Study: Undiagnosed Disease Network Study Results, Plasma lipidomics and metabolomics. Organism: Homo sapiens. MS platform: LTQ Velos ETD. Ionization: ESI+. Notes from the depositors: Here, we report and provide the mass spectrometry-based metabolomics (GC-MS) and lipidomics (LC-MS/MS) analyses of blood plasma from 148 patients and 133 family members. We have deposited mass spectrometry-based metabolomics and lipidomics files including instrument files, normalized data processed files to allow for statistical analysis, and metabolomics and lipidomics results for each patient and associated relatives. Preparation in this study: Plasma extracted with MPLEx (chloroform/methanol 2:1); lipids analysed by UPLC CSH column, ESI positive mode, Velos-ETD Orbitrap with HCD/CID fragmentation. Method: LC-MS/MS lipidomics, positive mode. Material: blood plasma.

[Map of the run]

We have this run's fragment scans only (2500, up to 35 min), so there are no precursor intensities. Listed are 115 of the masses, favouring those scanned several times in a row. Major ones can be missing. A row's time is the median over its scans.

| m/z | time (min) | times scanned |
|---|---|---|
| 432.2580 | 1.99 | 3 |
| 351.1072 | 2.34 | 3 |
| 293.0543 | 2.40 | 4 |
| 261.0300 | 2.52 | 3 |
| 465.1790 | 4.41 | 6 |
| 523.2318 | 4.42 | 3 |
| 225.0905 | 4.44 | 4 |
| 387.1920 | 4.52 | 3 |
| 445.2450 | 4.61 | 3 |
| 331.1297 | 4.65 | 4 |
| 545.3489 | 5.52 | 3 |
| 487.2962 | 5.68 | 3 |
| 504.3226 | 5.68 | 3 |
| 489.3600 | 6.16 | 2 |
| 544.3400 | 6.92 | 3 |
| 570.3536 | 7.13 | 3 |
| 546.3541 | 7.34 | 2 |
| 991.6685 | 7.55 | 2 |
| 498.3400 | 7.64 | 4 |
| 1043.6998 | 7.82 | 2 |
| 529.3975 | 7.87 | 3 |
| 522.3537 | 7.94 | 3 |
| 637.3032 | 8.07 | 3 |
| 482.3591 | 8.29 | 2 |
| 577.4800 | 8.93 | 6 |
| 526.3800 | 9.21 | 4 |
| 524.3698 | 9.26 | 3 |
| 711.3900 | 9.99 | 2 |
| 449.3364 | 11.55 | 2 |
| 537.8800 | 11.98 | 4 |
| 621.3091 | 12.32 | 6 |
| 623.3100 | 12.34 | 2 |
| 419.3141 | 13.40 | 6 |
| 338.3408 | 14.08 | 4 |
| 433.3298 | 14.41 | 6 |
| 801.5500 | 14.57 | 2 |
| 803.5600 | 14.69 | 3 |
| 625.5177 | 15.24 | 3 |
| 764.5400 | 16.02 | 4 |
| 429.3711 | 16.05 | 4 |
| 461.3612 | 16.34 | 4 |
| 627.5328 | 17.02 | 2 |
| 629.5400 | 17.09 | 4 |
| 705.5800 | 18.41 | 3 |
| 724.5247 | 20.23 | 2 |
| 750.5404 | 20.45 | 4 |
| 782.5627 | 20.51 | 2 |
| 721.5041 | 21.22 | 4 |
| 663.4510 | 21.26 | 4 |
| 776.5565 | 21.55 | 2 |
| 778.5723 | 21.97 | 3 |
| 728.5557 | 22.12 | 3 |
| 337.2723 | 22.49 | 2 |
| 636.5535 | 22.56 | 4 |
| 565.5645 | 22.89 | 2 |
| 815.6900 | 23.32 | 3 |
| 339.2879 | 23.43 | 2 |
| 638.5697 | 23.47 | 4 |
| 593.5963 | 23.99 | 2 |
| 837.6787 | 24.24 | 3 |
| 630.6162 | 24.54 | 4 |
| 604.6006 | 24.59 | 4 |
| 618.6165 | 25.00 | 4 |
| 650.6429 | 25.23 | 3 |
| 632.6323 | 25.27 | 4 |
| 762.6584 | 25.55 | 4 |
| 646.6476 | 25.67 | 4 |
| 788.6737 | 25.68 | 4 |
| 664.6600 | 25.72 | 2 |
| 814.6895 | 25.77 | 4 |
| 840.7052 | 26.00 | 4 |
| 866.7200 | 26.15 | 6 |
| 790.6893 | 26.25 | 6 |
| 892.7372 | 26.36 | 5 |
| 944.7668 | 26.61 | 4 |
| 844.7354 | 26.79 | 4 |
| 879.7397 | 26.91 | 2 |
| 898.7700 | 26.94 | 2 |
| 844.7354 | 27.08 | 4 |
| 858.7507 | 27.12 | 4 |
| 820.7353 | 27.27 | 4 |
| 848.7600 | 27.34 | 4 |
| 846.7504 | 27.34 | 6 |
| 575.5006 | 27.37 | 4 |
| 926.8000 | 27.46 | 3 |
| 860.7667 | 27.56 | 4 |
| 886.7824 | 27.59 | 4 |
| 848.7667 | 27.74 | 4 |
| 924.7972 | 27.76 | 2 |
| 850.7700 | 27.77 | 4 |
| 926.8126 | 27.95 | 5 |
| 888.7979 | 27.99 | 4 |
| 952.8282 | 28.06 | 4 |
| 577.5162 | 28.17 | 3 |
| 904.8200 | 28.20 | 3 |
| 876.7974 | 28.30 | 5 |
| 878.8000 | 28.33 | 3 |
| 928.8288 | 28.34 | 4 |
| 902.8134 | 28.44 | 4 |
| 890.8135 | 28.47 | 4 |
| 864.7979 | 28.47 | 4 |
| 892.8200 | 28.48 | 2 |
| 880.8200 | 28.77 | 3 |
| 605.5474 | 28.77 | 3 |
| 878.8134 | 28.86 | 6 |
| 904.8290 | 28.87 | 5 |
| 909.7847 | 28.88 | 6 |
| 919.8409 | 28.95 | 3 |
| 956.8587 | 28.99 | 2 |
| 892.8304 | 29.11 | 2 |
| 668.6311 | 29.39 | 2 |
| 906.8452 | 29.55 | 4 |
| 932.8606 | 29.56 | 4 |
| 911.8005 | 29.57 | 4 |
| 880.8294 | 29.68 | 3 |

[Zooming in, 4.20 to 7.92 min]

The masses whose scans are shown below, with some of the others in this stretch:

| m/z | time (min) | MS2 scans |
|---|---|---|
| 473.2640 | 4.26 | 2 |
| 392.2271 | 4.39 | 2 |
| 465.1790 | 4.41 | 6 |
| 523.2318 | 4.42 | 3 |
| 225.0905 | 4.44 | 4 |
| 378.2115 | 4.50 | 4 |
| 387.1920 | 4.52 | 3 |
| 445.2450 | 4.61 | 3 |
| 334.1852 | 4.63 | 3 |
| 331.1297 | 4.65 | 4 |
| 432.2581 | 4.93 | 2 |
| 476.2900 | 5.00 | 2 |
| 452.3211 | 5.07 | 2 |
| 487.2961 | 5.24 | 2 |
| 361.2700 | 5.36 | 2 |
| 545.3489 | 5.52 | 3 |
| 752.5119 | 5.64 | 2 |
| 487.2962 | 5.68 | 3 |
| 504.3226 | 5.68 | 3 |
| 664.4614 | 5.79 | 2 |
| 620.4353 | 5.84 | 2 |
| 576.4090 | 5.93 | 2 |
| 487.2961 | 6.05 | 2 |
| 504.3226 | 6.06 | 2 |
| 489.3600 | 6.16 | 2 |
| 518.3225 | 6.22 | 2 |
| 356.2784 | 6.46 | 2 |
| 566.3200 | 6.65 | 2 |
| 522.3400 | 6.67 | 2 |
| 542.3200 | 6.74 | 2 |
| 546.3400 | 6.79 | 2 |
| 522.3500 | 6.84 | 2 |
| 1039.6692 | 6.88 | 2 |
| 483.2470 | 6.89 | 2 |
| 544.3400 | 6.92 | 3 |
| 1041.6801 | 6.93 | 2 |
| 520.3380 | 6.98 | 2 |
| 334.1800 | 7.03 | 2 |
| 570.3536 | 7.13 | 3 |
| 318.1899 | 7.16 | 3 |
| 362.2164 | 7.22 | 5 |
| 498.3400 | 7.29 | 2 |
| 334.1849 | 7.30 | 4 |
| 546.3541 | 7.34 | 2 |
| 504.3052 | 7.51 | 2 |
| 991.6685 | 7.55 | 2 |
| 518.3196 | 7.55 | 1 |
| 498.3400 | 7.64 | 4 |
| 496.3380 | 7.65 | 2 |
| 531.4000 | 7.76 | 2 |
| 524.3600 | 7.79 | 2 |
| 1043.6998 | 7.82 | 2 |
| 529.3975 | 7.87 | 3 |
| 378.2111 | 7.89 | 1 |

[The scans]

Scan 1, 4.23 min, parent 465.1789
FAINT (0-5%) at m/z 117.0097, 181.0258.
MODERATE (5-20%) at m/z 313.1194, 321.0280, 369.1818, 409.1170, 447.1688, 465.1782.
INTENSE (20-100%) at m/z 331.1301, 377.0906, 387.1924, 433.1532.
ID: Candidate ion formulas, none certain: C20H35O8P2+ 0.60. If right, neutral C20H34O8P2, [M+H]+. Under C20H35O8P2+: assigned product ions: 447.1688 C20H33O7P2+, 433.1532 C19H31O7P2+, 409.1170 C16H27O8P2+, 377.0906 C15H23O7P2+, 369.1818 C19H30O5P+, 321.0280 C11H15O7P2+, 313.1194 C15H22O5P+, 181.0258 C5H10O5P+. Neutral losses: CH4O to 433.1532, C4H8 to 409.1170.

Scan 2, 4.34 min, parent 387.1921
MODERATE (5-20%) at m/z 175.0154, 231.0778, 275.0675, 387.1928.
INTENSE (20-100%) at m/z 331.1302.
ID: Candidate ion formulas, none certain: C19H32O6P+ 0.55; C24H28NaO3+ 0.08. If right, neutral C19H31O6P, [M+H]+. Under C19H32O6P+: fragment formulas: 331.1302 C15H24O6P+, 275.0675 C11H16O6P+, 231.0778 C10H16O4P+, 175.0154 C6H8O4P+. Neutral losses: C4H8 to 331.1302.

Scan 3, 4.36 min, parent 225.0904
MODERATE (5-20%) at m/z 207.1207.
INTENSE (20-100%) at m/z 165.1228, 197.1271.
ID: Ion formula C15H13O2+; adduct and structure open. A better scan would help confirm this. Much of the strong signal is not assigned to this ion.

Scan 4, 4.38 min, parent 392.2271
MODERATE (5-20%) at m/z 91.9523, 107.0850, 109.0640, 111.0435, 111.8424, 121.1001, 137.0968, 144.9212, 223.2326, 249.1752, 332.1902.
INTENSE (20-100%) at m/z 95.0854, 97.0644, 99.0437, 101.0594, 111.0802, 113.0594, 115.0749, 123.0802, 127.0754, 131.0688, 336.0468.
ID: Candidate ion formulas, none certain: C18H34NO8+ 0.47. By mass alone: 127.0754 C7H11O2+, 123.0802 C8H11O+, 115.0749 C6H11O2+, 113.0594 C6H9O2+, 111.0802 C7H11O+, 107.0850 C8H11+, 101.0594 C5H9O2+, 99.0437 C5H7O2+, 95.0854 C7H11+.

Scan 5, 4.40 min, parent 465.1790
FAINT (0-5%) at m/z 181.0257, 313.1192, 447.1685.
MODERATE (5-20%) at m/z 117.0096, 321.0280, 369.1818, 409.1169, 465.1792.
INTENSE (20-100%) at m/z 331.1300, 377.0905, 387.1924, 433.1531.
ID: Candidate ion formulas, none certain: C20H35O8P2+ 0.60. If right, neutral C20H34O8P2, [M+H]+. Under C20H35O8P2+: peaks explained: 447.1685 C20H33O7P2+, 433.1531 C19H31O7P2+, 409.1169 C16H27O8P2+, 377.0905 C15H23O7P2+, 369.1818 C19H30O5P+, 321.0280 C11H15O7P2+, 313.1192 C15H22O5P+, 181.0257 C5H10O5P+. Neutral losses: CH4O to 433.1531, C4H8 to 409.1169.

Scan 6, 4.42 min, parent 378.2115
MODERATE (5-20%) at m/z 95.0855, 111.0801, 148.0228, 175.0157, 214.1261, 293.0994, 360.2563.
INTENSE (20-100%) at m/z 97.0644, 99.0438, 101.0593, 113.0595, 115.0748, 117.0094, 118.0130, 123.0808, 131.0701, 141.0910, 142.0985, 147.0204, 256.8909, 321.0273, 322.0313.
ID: By mass alone: 141.0910 C8H13O2+, 131.0701 C6H11O3+, 123.0808 C8H11O+, 113.0595 C6H9O2+, 111.0801 C7H11O+, 101.0593 C5H9O2+, 99.0438 C5H7O2+, 97.0644 C6H9O+, 95.0855 C7H11+.

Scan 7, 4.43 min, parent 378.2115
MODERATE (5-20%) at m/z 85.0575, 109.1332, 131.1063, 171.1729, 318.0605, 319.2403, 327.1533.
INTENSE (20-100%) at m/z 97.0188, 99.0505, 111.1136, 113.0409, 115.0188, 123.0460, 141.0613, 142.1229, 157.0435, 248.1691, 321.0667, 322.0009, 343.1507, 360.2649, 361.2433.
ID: By mass alone: 142.1229 C8H16NO+, 131.1063 C7H15O2+.

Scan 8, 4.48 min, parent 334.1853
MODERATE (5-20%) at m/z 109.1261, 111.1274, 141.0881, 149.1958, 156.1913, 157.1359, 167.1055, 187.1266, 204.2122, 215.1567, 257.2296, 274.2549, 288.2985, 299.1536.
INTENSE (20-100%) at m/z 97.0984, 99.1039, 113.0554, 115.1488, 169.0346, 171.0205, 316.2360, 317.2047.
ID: Ion formula C15H28NO7+; adduct and structure open. A better scan would help confirm this. Much of the strong signal is not assigned to this ion.

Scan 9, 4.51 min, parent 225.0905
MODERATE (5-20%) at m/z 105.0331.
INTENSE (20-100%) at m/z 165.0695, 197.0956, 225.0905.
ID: Tentatively methyl 2-hydroxy-2,2-diphenylacetate, COC(=O)C(O)(c1ccccc1)c1ccccc1 (C15H14O3, [M+H-H2O]+). Estimated probability 0.69.
Peak formulas, by exact mass: 225.0905 C15H13O2+ precursor; 197.0956 C14H13O+ (CO lost); 165.0695 C13H9+ (C2H4O2 lost); 105.0331 C7H5O+
Chance of each structure for C15H14O3 [M+H-H2O]+: methyl 2-hydroxy-2,2-diphenylacetate, COC(=O)C(O)(c1ccccc1)c1ccccc1: 69%; something else: 31%

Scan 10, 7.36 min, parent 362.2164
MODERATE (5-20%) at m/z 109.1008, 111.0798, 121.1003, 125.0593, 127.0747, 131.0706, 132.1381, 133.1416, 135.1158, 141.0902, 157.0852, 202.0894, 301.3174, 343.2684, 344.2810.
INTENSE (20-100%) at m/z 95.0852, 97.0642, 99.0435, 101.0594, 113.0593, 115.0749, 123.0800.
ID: Likely formula C17H28O7 ([M+NH4]+, ion C17H32NO7+). Estimated probability 0.78.
Peak formulas, by exact mass: 157.0852 C8H13O3+; 141.0902 C8H13O2+; 135.1158 C10H15+; 131.0706 C6H11O3+; 127.0747 C7H11O2+; 125.0593 C7H9O2+; 123.0800 C8H11O+; 121.1003 C9H13+; 115.0749 C6H11O2+; 113.0593 C6H9O2+; 111.0798 C7H11O+; 109.1008 C8H13+; 101.0594 C5H9O2+; 99.0435 C5H7O2+; 97.0642 C6H9O+; 95.0852 C7H11+

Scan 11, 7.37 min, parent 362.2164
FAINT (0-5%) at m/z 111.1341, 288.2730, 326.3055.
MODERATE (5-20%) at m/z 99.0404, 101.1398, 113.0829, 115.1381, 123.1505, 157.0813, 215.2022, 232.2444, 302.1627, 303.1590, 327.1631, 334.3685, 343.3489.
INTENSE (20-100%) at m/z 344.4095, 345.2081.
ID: Ion formula C17H32NO7+; adduct and structure open. A better scan would help confirm this.

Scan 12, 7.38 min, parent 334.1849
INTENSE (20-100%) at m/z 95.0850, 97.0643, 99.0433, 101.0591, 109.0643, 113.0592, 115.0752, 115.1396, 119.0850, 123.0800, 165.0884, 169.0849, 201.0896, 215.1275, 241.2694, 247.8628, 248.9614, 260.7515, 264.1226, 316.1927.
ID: Ion formula C15H28NO7+; adduct and structure open. A better scan would help confirm this. Estimated probability 0.95.
Peak formulas, by exact mass: 264.1226 C14H18NO4+; 215.1275 C11H19O4+; 201.0896 C13H13O2+; 169.0849 C9H13O3+; 123.0800 C8H11O+; 119.0850 C9H11+; 115.0752 C6H11O2+; 113.0592 C6H9O2+; 109.0643 C7H9O+; 101.0591 C5H9O2+; 99.0433 C5H7O2+; 97.0643 C6H9O+; 95.0850 C7H11+

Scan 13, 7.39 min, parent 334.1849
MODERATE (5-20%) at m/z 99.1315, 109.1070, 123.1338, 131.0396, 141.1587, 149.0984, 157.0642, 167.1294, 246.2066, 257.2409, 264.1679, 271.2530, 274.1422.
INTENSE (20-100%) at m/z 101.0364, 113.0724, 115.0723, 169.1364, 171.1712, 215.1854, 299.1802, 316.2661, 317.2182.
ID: Ion formula C15H28NO7+; adduct and structure open. A better scan would help confirm this.

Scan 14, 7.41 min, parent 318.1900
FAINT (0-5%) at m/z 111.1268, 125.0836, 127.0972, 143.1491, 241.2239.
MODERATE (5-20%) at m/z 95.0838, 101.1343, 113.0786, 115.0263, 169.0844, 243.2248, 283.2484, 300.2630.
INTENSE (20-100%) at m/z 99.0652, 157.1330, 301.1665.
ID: Ion formula C15H28NO6+; adduct and structure open. A better scan would help confirm this.

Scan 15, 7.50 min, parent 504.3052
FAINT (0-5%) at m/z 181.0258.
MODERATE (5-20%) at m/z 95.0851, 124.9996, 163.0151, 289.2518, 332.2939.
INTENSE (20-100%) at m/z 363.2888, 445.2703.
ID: [M+H]+ of LPE 20:3, C25H46NO7P (rule-based lipid annotation). The chain is known only by its carbons and double bonds.
Peak formulas, by exact mass: 445.2703 C23H42O6P+ (C2H5NO lost); 363.2888 C23H39O3+; 332.2939 C22H38NO+; 289.2518 C20H33O+; 181.0258 C5H10O5P+; 163.0151 C5H8O4P+; 95.0851 C7H11+

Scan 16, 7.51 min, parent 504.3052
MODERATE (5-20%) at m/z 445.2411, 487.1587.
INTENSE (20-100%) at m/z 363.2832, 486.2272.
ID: Ion formula C25H47NO7P+; adduct and structure open. A better scan would help confirm this.

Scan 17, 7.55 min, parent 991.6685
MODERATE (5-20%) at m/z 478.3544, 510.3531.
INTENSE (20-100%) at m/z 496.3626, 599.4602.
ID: Ion formula C48H101N2O14P2+; adduct and structure open. A better scan would help confirm this. Estimated probability 0.96.
Peak formulas, by exact mass: 599.4602 C33H63N2O7+; 510.3531 C25H53NO7P+; 496.3626 C28H50NO6+

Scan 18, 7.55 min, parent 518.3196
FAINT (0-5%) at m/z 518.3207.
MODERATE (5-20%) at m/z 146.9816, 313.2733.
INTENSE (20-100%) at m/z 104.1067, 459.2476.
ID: Likely the lipid LPC 16:0 (C24H50NO7P, [M+Na]+). Estimated probability 0.73.
Peak formulas, by exact mass: 518.3207 C24H50NNaO7P+ precursor; 459.2476 C21H41NaO7P+ (C3H9N lost); 313.2733 C19H37O3+; 146.9816 C2H5NaO4P+; 104.1067 C5H14NO+

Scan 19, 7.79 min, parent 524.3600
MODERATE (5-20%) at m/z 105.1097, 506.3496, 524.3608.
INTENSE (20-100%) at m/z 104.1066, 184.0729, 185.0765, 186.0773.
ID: Ion formula C26H53NO7P+; adduct and structure open. Estimated probability 0.96. Likely class: Glycerophospholipids. What was isolated is the M+2 isotope of that ion.

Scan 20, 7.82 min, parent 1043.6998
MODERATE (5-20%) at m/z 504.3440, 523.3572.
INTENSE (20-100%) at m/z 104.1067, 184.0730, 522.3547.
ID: Ion formula C52H105N2O14P2+; adduct and structure open. Estimated probability 0.99. Likely class: Glycerophospholipids.
Peak formulas, by exact mass: 184.0730 C5H15NO4P+; 104.1067 C5H14NO+

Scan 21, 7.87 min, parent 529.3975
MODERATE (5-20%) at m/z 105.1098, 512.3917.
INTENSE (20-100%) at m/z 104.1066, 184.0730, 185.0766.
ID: Candidate ion formulas, none certain: C25H58N2O7P+ 0.19. By mass alone: 104.1066 C5H14NO+. Often a marker: 104.1066 (choline); isomers are possible.

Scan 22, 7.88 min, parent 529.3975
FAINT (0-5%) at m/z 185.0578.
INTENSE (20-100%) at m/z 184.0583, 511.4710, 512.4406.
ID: Best ion formula, uncertain: C32H53N2O4+. A better scan would help confirm this. Much of the strong signal is not assigned to this ion.

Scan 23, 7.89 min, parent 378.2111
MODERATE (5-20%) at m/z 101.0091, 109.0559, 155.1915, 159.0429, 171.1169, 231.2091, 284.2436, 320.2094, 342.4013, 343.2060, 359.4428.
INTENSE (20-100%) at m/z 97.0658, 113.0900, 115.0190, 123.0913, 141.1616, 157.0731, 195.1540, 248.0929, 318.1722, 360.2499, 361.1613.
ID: By mass alone: 171.1169 C13H15+, 123.0913 C7H11N2+.

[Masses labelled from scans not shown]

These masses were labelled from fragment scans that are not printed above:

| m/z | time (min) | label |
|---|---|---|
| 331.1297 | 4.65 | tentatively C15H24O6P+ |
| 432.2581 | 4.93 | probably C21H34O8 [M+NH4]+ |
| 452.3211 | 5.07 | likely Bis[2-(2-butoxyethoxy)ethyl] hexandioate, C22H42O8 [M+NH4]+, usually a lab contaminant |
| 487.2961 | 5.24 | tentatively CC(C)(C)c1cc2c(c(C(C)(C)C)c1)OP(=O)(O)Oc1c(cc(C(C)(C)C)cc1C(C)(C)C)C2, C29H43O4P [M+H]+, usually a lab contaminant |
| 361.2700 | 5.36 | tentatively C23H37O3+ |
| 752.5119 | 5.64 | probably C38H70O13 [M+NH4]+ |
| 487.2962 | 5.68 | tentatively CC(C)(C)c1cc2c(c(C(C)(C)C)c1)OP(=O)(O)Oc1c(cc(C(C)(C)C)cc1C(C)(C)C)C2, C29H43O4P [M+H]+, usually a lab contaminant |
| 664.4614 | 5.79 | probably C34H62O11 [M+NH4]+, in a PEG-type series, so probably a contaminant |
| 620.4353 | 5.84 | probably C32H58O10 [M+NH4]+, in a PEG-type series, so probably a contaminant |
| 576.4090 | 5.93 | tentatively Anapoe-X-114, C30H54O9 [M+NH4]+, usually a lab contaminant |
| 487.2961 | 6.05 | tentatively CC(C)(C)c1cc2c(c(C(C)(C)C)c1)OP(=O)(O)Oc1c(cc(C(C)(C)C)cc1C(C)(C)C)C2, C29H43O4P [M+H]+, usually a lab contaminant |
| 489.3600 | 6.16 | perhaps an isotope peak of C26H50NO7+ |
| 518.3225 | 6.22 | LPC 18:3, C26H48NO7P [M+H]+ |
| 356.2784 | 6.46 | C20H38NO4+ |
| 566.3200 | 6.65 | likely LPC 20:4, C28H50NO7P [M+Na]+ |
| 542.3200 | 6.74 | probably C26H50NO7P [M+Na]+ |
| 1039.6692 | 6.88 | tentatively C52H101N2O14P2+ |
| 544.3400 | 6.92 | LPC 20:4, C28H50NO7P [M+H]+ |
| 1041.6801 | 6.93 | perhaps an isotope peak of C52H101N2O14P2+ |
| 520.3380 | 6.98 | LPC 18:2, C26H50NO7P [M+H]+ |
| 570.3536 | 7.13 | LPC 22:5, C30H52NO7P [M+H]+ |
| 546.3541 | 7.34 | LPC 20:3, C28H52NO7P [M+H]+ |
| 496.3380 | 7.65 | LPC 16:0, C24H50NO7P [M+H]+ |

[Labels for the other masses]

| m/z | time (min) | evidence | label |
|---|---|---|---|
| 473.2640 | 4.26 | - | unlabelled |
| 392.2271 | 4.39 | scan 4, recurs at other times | unlabelled (perhaps background, or a peak's tail) |
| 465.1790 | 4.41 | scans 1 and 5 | unlabelled |
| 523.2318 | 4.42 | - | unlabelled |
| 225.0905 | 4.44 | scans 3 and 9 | tentatively methyl 2-hydroxy-2,2-diphenylacetate, C15H14O3 [M+H-H2O]+ |
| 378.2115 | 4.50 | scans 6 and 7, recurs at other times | unlabelled (perhaps background, or a peak's tail) |
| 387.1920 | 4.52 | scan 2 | unlabelled |
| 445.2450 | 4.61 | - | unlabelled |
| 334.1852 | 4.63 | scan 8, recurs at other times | probably C15H28NO7+ (the spectrum may be mixed) (perhaps background, or a peak's tail) |
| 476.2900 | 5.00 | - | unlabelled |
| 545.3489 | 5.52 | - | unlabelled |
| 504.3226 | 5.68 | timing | probably [M+NH4]+ of the molecule that gives 487.2962 (C29H43O4P), usually a lab contaminant |
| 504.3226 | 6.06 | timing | probably [M+NH4]+ of the molecule that gives 487.2961 (C29H43O4P), usually a lab contaminant |
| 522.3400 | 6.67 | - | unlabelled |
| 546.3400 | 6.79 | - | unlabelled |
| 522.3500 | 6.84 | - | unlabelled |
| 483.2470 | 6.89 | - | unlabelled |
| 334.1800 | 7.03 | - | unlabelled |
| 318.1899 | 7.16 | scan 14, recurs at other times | probably C15H28NO6+ (perhaps background, or a peak's tail) |
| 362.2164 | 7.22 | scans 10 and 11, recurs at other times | probably C17H28O7 [M+NH4]+ (perhaps background, or a peak's tail) |
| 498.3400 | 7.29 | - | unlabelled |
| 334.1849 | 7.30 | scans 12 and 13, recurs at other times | probably C15H28NO7+ (perhaps background, or a peak's tail) |
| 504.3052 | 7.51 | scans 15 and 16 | LPE 20:3, C25H46NO7P [M+H]+ |
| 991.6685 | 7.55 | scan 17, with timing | probably [2M+H]+ of the molecule that gives 518.3196 (likely LPC 16:0) |
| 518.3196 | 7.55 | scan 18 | likely LPC 16:0, C24H50NO7P [M+Na]+ |
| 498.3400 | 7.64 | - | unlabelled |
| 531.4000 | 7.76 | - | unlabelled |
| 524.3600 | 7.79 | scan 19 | perhaps an isotope peak of C26H53NO7P+ |
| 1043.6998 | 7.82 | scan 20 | C52H105N2O14P2+ |
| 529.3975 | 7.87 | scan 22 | tentatively C32H53N2O4+ (the spectrum may be mixed) |
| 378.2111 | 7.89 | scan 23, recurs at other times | unlabelled (perhaps background, or a peak's tail) |

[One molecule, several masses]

- At 5.68 min, 2 masses probably come from one molecule, tentatively CC(C)(C)c1cc2c(c(C(C)(C)C)c1)OP(=O)(O)Oc1c(cc(C(C)(C)C)cc1C(C)(C)C)C2 (C29H43O4P), usually a lab contaminant: 487.2962 [M+H]+ and 504.3226 [M+NH4]+.
- At 6.05 min, 2 masses probably come from one molecule, tentatively CC(C)(C)c1cc2c(c(C(C)(C)C)c1)OP(=O)(O)Oc1c(cc(C(C)(C)C)cc1C(C)(C)C)C2 (C29H43O4P), usually a lab contaminant: 487.2961 [M+H]+ and 504.3226 [M+NH4]+.
- At 7.55 min, 2 masses probably come from one molecule, likely LPC 16:0 (C24H50NO7P): 518.3196 [M+Na]+ and 991.6685 [2M+H]+.